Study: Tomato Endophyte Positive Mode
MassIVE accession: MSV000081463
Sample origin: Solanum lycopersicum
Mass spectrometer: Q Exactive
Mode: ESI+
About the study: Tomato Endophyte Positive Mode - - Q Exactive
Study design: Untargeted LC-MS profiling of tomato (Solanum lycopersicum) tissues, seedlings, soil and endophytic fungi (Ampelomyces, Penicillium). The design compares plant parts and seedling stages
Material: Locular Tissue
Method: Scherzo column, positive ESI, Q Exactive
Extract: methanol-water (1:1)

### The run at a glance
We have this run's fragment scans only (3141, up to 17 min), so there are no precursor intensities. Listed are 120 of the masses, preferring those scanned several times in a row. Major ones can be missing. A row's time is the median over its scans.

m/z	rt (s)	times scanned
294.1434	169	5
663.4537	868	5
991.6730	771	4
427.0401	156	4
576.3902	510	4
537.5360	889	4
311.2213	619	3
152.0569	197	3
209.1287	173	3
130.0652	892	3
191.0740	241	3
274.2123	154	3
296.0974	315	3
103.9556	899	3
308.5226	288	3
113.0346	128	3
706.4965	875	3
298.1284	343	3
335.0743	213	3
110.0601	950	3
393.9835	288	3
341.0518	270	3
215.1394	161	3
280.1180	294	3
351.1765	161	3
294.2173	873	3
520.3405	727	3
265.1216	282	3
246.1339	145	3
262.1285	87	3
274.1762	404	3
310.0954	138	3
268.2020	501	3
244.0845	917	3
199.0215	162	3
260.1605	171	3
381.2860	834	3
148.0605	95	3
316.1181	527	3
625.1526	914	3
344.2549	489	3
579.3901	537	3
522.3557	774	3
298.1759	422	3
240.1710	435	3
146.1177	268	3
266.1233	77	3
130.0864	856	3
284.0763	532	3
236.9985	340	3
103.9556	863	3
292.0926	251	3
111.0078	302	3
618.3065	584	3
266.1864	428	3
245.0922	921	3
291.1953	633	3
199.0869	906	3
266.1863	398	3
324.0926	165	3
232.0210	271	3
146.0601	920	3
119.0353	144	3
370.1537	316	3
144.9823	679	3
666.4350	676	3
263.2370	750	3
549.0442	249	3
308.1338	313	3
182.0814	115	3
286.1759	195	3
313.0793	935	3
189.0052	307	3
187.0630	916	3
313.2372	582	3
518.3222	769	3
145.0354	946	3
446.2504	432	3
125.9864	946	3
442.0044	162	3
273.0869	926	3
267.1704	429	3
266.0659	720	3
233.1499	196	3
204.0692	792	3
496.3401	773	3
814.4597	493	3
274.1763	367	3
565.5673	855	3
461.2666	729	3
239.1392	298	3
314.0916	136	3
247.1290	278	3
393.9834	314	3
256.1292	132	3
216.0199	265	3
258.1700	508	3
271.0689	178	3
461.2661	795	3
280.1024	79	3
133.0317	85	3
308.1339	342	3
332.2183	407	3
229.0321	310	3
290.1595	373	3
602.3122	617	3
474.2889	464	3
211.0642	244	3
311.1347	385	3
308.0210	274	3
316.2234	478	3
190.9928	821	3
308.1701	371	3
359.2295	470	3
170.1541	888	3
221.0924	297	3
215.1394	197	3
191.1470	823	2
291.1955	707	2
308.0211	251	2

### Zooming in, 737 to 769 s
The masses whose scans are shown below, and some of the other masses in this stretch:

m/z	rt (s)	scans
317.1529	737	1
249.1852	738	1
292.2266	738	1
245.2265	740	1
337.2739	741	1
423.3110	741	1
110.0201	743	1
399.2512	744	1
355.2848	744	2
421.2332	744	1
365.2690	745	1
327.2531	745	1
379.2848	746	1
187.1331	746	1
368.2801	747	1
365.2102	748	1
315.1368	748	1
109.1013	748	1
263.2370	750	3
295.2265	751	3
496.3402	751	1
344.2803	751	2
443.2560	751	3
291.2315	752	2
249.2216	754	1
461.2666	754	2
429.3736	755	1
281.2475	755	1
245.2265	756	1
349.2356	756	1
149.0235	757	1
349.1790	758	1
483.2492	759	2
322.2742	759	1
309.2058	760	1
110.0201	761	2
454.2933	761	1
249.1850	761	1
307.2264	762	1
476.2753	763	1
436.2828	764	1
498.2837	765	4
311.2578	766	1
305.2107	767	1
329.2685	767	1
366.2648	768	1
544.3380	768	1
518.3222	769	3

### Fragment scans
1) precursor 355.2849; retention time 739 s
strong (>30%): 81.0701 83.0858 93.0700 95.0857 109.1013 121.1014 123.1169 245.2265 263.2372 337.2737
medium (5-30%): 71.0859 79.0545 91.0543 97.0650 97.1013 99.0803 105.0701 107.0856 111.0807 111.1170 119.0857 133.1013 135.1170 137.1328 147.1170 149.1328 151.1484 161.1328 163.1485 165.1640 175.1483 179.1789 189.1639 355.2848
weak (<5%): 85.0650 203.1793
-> C21H39O4+; most likely C21H38O4 as [M+H]+. No structure assigned. Estimated probability 0.96.
Assigned peaks: 71.0859 = C5H11+; 79.0545 = C6H7+; 81.0701 = C6H9+; 83.0858 = C6H11+; 91.0543 = C7H7+; 93.0700 = C7H9+; 95.0857 = C7H11+; 97.0650 = C6H9O+; 97.1013 = C7H13+; 99.0803 = C6H11O+; 105.0701 = C8H9+; 107.0856 = C8H11+; 109.1013 = C8H13+; 111.0807 = C7H11O+; 111.1170 = C8H15+; 119.0857 = C9H11+; 121.1014 = C9H13+; 123.1169 = C9H15+; 133.1013 = C10H13+; 135.1170 = C10H15+; 137.1328 = C10H17+; 147.1170 = C11H15+; 149.1328 = C11H17+; 151.1484 = C11H19+; 161.1328 = C12H17+; 163.1485 = C12H19+; 165.1640 = C12H21+; 175.1483 = C13H19+; 179.1789 = C13H23+; 189.1639 = C14H21+; 245.2265 = C18H29+; 263.2372 = C18H31O+ loss of C3H8O3; 337.2737 = C21H37O3+ loss of H2O; 355.2848 = C21H39O4+ precursor

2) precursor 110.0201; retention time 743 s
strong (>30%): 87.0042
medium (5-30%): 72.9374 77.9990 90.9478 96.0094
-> Likely inorganic or metal-containing ion. Estimated probability 0.92.

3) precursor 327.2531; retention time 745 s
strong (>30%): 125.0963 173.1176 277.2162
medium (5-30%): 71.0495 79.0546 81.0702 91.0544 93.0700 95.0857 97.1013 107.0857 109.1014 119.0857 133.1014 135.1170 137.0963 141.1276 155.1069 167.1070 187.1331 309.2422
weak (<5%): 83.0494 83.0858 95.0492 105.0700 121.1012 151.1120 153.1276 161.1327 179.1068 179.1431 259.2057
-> A weak lead: FA 18:2;O2 methyl ester, C19H34O4, [M+H]+. Estimated probability 0.51.
Assigned peaks: 71.0495 = C4H7O+; 79.0546 = C6H7+; 81.0702 = C6H9+; 83.0858 = C6H11+; 91.0544 = C7H7+; 93.0700 = C7H9+; 95.0857 = C7H11+; 97.1013 = C7H13+; 107.0857 = C8H11+; 109.1014 = C8H13+; 119.0857 = C9H11+; 125.0963 = C8H13O+; 133.1014 = C10H13+; 135.1170 = C10H15+; 137.0963 = C9H13O+; 141.1276 = C9H17O+; 155.1069 = C9H15O2+; 167.1070 = C10H15O2+; 173.1176 = C9H17O3+; 187.1331 = C10H19O3+; 277.2162 = C18H29O2+; 309.2422 = C19H33O3+ loss of H2O

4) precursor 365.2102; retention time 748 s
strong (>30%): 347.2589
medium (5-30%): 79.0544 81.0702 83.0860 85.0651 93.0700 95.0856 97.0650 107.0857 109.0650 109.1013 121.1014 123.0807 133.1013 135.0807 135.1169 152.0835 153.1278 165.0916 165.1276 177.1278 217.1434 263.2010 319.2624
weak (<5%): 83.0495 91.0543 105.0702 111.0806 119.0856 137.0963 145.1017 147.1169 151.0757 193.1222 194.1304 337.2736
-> Elutes with scan 3, and together they fit one molecule, C19H34O4, as [M+H]+ there and [M+K]+ here. From this scan alone: By mass alone: 165.1276 C11H17O+, 165.0916 C10H13O2+, 153.1278 C10H17O+, 135.1169 C10H15+, 135.0807 C9H11O+, 133.1013 C10H13+, 123.0807 C8H11O+, 121.1014 C9H13+, 109.1013 C8H13+, 109.0650 C7H9O+, 107.0857 C8H11+, 97.0650 C6H9O+, 95.0856 C7H11+, 93.0700 C7H9+, 85.0651 C5H9O+, 83.0860 C6H11+, 81.0702 C6H9+, 79.0544 C6H7+. No confident formula. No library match.

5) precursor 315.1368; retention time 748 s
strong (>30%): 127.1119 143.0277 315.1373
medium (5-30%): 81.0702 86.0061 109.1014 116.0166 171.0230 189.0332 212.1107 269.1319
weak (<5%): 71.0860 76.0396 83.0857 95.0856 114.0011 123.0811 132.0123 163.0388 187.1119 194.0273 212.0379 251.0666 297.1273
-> Neutral losses: CH2O2 to 269.1319. Candidate ion formulas, none certain: C14H23N2O4S+ 0.82. If right, neutral C14H22N2O4S, [M+H]+. If C14H23N2O4S+: fragments: 297.1273 C14H21N2O3S+, 269.1319 C13H21N2O2S+, 212.1107 C11H18NOS+, 189.0332 C6H9N2O3S+, 143.0277 C5H7N2OS+, 127.1119 C8H15O+, 116.0166 C4H6NOS+, 114.0011 C4H4NOS+, 109.1014 C8H13+, 95.0856 C7H11+, 86.0061 C3H4NS+, 83.0857 C6H11+, 81.0702 C6H9+, 76.0396 C2H6NO2+. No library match.

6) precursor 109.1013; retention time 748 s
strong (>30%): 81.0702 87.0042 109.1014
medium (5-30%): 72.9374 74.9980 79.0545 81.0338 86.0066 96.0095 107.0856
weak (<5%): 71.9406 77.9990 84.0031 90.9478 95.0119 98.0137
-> Ion formula C8H13+; adduct and structure open.

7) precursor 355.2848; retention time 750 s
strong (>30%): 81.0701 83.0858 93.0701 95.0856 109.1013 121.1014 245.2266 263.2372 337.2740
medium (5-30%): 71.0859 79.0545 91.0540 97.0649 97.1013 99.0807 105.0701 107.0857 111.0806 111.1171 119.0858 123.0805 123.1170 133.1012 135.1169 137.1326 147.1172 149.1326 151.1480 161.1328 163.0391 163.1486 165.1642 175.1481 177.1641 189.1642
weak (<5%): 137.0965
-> C21H39O4+; most likely C21H38O4 as [M+H]+. No structure assigned. Estimated probability 0.95.
Assigned peaks: 71.0859 = C5H11+; 79.0545 = C6H7+; 81.0701 = C6H9+; 83.0858 = C6H11+; 91.0540 = C7H7+; 93.0701 = C7H9+; 95.0856 = C7H11+; 97.0649 = C6H9O+; 97.1013 = C7H13+; 99.0807 = C6H11O+; 105.0701 = C8H9+; 107.0857 = C8H11+; 109.1013 = C8H13+; 111.0806 = C7H11O+; 111.1171 = C8H15+; 119.0858 = C9H11+; 121.1014 = C9H13+; 123.0805 = C8H11O+; 123.1170 = C9H15+; 133.1012 = C10H13+; 135.1169 = C10H15+; 137.0965 = C9H13O+; 137.1326 = C10H17+; 147.1172 = C11H15+; 149.1326 = C11H17+; 151.1480 = C11H19+; 161.1328 = C12H17+; 163.1486 = C12H19+; 165.1642 = C12H21+; 175.1481 = C13H19+; 177.1641 = C13H21+; 189.1642 = C14H21+; 245.2266 = C18H29+; 263.2372 = C18H31O+ loss of C3H8O3; 337.2740 = C21H37O3+ loss of H2O

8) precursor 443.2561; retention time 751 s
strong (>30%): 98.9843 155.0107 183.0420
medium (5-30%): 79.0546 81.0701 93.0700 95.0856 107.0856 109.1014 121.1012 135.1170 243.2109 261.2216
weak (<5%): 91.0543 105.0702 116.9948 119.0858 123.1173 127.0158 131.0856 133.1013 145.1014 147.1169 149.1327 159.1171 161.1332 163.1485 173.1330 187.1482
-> Candidate ion formulas, none certain: C23H40O6P+ 0.81. If right, neutral C23H39O6P, [M+H]+. If C23H40O6P+: fragments: 261.2216 C18H29O+, 243.2109 C18H27+, 183.0420 C5H12O5P+, 163.1485 C12H19+, 155.0107 C3H8O5P+, 149.1327 C11H17+, 135.1170 C10H15+, 133.1013 C10H13+, 121.1012 C9H13+, 109.1014 C8H13+, 107.0856 C8H11+, 98.9843 H4O4P+, 95.0856 C7H11+, 93.0700 C7H9+, 81.0701 C6H9+, 79.0546 C6H7+. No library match.

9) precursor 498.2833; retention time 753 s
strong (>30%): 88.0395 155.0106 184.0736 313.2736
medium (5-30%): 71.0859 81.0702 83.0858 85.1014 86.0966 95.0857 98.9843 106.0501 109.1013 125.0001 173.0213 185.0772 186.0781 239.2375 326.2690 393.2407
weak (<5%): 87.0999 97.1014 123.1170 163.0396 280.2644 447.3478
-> Likely the lipid LPS 16:0 (C22H44NO9P, [M+H]+). Estimated probability 0.86.
Assigned peaks: 71.0859 = C5H11+; 81.0702 = C6H9+; 83.0858 = C6H11+; 85.1014 = C6H13+; 86.0966 = C5H12N+; 88.0395 = C3H6NO2+; 95.0857 = C7H11+; 98.9843 = H4O4P+; 106.0501 = C3H8NO3+; 109.1013 = C8H13+; 125.0001 = C2H6O4P+; 155.0106 = C3H8O5P+; 173.0213 = C3H10O6P+; 184.0736 = C5H15NO4P+; 239.2375 = C16H31O+; 313.2736 = C19H37O3+; 326.2690 = C19H36NO3+; 393.2407 = C19H38O6P+

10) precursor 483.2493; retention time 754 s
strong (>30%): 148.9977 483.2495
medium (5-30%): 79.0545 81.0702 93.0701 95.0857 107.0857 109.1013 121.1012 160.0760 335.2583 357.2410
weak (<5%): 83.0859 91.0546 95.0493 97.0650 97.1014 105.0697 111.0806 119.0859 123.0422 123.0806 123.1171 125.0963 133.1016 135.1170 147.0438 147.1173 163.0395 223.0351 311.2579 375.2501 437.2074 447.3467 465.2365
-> Best ion formula, uncertain: C23H41NaO7P+. Estimated probability 0.58.
Possible structures for C23H41O7P [M+Na]+ (probability): CCC=CCC=CCC=CCCCCCCCC(=O)OCC(O)COP(=O)(O)OCC: 47%; none of these: 53%
Assigned peaks: 79.0545 = C6H7+; 81.0702 = C6H9+; 91.0546 = C7H7+; 93.0701 = C7H9+; 95.0857 = C7H11+; 107.0857 = C8H11+; 109.1013 = C8H13+; 119.0859 = C9H11+; 121.1012 = C9H13+; 147.0438 = C9H7O2+; 148.9977 = C2H7NaO4P+; 223.0351 = C5H13NaO6P+; 335.2583 = C21H35O3+; 375.2501 = C21H36NaO4+; 483.2495 = C23H41NaO7P+ precursor

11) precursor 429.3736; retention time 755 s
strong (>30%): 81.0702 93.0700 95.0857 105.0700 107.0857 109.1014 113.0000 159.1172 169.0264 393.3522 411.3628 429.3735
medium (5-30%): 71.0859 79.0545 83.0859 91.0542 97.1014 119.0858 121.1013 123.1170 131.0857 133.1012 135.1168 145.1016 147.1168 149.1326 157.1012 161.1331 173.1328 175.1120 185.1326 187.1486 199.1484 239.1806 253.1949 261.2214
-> C29H49O2+; most likely C29H48O2 as [M+H]+. No structure assigned. Estimated probability 0.73. Class: Steroids and steroid derivatives.
Assigned peaks: 71.0859 = C5H11+; 79.0545 = C6H7+; 81.0702 = C6H9+; 83.0859 = C6H11+; 91.0542 = C7H7+; 93.0700 = C7H9+; 95.0857 = C7H11+; 97.1014 = C7H13+; 105.0700 = C8H9+; 107.0857 = C8H11+; 109.1014 = C8H13+; 119.0858 = C9H11+; 121.1013 = C9H13+; 123.1170 = C9H15+; 131.0857 = C10H11+; 133.1012 = C10H13+; 135.1168 = C10H15+; 145.1016 = C11H13+; 147.1168 = C11H15+; 149.1326 = C11H17+; 157.1012 = C12H13+; 159.1172 = C12H15+; 161.1331 = C12H17+; 173.1328 = C13H17+; 175.1120 = C12H15O+; 185.1326 = C14H17+; 187.1486 = C14H19+; 199.1484 = C15H19+; 261.2214 = C18H29O+; 393.3522 = C29H45+ loss of 2 H2O; 411.3628 = C29H47O+ loss of H2O; 429.3735 = C29H49O2+ precursor

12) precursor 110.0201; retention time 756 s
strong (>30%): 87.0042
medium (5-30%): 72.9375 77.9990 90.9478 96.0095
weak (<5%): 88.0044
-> Likely inorganic or metal-containing ion. Estimated probability 0.92.

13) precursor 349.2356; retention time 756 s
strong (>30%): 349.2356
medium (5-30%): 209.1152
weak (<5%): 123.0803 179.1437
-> A weak lead: FA 18:2;O2 methyl ester, C19H34O4, [M+Na]+. Estimated probability 0.50.
Assigned peaks: 123.0803 = C8H11O+; 179.1437 = C12H19O+; 209.1152 = C10H18NaO3+; 349.2356 = C19H34NaO4+ precursor

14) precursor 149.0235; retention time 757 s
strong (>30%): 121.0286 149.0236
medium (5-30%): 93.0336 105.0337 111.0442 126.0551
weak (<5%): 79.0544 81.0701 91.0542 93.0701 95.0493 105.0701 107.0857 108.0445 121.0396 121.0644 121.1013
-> Ion formula C8H5O3+; adduct and structure open. Estimated probability 1.00.
Assigned peaks: 93.0336 = C6H5O+ loss of C2O2; 105.0337 = C7H5O+ loss of CO2; 121.0286 = C7H5O2+ loss of CO; 149.0236 = C8H5O3+ precursor

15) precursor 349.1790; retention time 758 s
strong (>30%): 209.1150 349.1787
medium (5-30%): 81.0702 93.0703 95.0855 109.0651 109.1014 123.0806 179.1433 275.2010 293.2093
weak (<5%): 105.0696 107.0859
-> By mass alone: 123.0806 C8H11O+, 109.1014 C8H13+, 109.0651 C7H9O+, 107.0859 C8H11+, 105.0696 C8H9+, 95.0855 C7H11+, 93.0703 C7H9+, 81.0702 C6H9+. No confident formula. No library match.

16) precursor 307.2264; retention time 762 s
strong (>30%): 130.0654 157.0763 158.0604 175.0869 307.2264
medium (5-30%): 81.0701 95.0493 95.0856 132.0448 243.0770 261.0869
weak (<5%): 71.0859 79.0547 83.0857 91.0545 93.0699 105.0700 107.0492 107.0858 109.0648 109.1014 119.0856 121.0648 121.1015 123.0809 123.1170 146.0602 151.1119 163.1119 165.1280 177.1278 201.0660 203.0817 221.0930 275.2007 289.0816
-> Ion formula C19H31O3+; adduct and structure open. This scan alone may not settle the call. Much of the strong signal is not assigned to this ion.

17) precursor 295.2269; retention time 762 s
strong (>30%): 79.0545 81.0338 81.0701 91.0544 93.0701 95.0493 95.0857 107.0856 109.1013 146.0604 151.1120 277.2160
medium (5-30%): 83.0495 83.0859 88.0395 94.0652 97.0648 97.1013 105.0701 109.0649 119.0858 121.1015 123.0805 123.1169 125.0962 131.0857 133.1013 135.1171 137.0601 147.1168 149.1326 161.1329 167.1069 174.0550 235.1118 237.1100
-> Neutral losses: H2O to 277.2160. By mass alone: 161.1329 C12H17+, 151.1120 C10H15O+, 149.1326 C11H17+, 147.1168 C11H15+, 135.1171 C10H15+, 133.1013 C10H13+, 125.0962 C8H13O+, 123.1169 C9H15+, 123.0805 C8H11O+, 121.1015 C9H13+, 119.0858 C9H11+, 109.1013 C8H13+, 109.0649 C7H9O+, 107.0856 C8H11+, 105.0701 C8H9+, 97.1013 C7H13+, 97.0648 C6H9O+, 95.0857 C7H11+, 95.0493 C6H7O+, 94.0652 C6H8N+, 93.0701 C7H9+, 91.0544 C7H7+, 88.0395 C3H6NO2+, 83.0859 C6H11+, 83.0495 C5H7O+, 81.0701 C6H9+, 81.0338 C5H5O+, 79.0545 C6H7+. Possible markers: 91.0544 (benzyl or tropylium). No confident formula. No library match.

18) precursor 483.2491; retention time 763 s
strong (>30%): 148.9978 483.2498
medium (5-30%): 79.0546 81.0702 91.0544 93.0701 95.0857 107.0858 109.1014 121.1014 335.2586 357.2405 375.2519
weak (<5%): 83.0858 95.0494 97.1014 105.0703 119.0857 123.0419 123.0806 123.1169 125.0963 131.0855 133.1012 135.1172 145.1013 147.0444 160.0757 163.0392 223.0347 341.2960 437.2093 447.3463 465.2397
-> Best ion formula, uncertain: C23H41NaO7P+. Estimated probability 0.58.
Possible structures for C23H41O7P [M+Na]+ (probability): CCC=CCC=CCC=CCCCCCCCC(=O)OCC(O)COP(=O)(O)OCC: 47%; none of these: 53%
Assigned peaks: 79.0546 = C6H7+; 81.0702 = C6H9+; 83.0858 = C6H11+; 91.0544 = C7H7+; 93.0701 = C7H9+; 95.0857 = C7H11+; 105.0703 = C8H9+; 107.0858 = C8H11+; 109.1014 = C8H13+; 121.1014 = C9H13+; 147.0444 = C9H7O2+; 148.9978 = C2H7NaO4P+; 163.0392 = C9H7O3+; 223.0347 = C5H13NaO6P+; 335.2586 = C21H35O3+; 375.2519 = C21H36NaO4+; 483.2498 = C23H41NaO7P+ precursor

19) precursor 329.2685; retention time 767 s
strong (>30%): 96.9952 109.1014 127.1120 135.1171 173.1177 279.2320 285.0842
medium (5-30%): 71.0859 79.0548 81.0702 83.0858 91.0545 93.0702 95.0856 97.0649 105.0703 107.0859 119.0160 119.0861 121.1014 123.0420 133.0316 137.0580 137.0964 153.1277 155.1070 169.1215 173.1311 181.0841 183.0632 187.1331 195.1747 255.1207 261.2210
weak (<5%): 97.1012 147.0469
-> C19H37O4+; most likely C19H36O4 as [M+H]+. No structure assigned. Estimated probability 0.93.
Assigned peaks: 71.0859 = C5H11+; 79.0548 = C6H7+; 81.0702 = C6H9+; 83.0858 = C6H11+; 91.0545 = C7H7+; 93.0702 = C7H9+; 95.0856 = C7H11+; 97.0649 = C6H9O+; 97.1012 = C7H13+; 105.0703 = C8H9+; 107.0859 = C8H11+; 109.1014 = C8H13+; 119.0861 = C9H11+; 121.1014 = C9H13+; 127.1120 = C8H15O+; 135.1171 = C10H15+; 137.0964 = C9H13O+; 153.1277 = C10H17O+; 155.1070 = C9H15O2+; 173.1177 = C9H17O3+; 187.1331 = C10H19O3+; 195.1747 = C13H23O+; 261.2210 = C18H29O+; 279.2320 = C18H31O2+

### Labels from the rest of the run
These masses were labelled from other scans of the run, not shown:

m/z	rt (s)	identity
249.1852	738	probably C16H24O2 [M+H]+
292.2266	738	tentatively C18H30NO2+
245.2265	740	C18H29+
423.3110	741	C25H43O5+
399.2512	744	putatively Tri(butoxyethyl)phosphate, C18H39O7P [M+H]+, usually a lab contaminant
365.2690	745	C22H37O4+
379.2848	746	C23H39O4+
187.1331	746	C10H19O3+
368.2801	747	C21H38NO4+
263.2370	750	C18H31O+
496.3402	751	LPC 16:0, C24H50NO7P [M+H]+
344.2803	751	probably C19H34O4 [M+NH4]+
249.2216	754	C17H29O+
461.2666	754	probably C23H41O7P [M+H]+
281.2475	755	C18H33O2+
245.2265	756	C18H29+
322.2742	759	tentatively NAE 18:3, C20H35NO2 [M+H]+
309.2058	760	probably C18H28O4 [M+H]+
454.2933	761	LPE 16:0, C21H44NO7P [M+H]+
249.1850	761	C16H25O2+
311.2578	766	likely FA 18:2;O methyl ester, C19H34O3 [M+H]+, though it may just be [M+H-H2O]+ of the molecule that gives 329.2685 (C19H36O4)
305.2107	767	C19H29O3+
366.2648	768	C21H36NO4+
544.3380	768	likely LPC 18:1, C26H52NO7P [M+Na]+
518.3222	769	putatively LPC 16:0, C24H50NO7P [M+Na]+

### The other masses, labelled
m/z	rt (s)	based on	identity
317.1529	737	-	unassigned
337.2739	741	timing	probably [M+H-H2O]+ of the molecule that gives 355.2848 (C21H38O4)
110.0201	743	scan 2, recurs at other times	probably an inorganic or metal-containing ion (perhaps background, or a peak's tail)
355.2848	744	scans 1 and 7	probably C21H38O4 [M+H]+
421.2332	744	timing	probably [M+Na]+ of the molecule that gives 399.2512 (putatively Tri(butoxyethyl)phosphate), usually a lab contaminant
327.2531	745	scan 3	tentatively FA 18:2;O2 methyl ester, C19H34O4 [M+H]+
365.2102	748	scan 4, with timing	probably [M+K]+ of the molecule that gives 327.2531 (tentatively FA 18:2;O2 methyl ester)
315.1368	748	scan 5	unassigned
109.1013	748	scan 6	probably C8H13+
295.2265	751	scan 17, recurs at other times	unassigned (perhaps background, or a peak's tail)
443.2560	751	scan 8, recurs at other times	unassigned (perhaps background, or a peak's tail)
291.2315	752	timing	probably [M+H-2H2O]+ of the molecule that gives 344.2803 (C19H34O4)
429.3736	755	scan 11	probably C29H48O2 [M+H]+
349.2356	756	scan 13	tentatively FA 18:2;O2 methyl ester, C19H34O4 [M+Na]+
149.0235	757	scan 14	C8H5O3+
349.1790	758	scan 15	unassigned
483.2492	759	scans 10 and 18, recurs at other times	tentatively C23H41NaO7P+ (perhaps background, or a peak's tail)
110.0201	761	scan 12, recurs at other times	probably an inorganic or metal-containing ion (perhaps background, or a peak's tail)
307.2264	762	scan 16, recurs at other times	probably C19H31O3+ (the spectrum may be mixed) (perhaps background, or a peak's tail)
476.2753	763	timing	probably [M+Na]+ of the molecule that gives 454.2933 (LPE 16:0)
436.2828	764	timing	probably [M+H-H2O]+ of the molecule that gives 454.2933 (LPE 16:0)
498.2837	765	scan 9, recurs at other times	likely LPS 16:0, C22H44NO9P [M+H]+ (perhaps background, or a peak's tail)
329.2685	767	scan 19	probably C19H36O4 [M+H]+

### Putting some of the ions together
- At 744 s, 2 masses probably come from one molecule, putatively Tri(butoxyethyl)phosphate (C18H39O7P), usually a lab contaminant: 399.2512 [M+H]+ and 421.2332 [M+Na]+.
- At 744 s, 2 masses probably come from one molecule, C21H38O4: 355.2848 [M+H]+ and 337.2739 [M+H-H2O]+.
- At 745 s, 2 masses probably come from one molecule, tentatively FA 18:2;O2 methyl ester (C19H34O4): 327.2531 [M+H]+ and 365.2102 [M+K]+.
- At 751 s, 2 masses probably come from one molecule, C19H34O4: 344.2803 [M+NH4]+ and 291.2315 [M+H-2H2O]+.
- At 761 s, 3 masses probably come from one molecule, LPE 16:0 (C21H44NO7P): 454.2933 [M+H]+, 476.2753 [M+Na]+ and 436.2828 [M+H-H2O]+.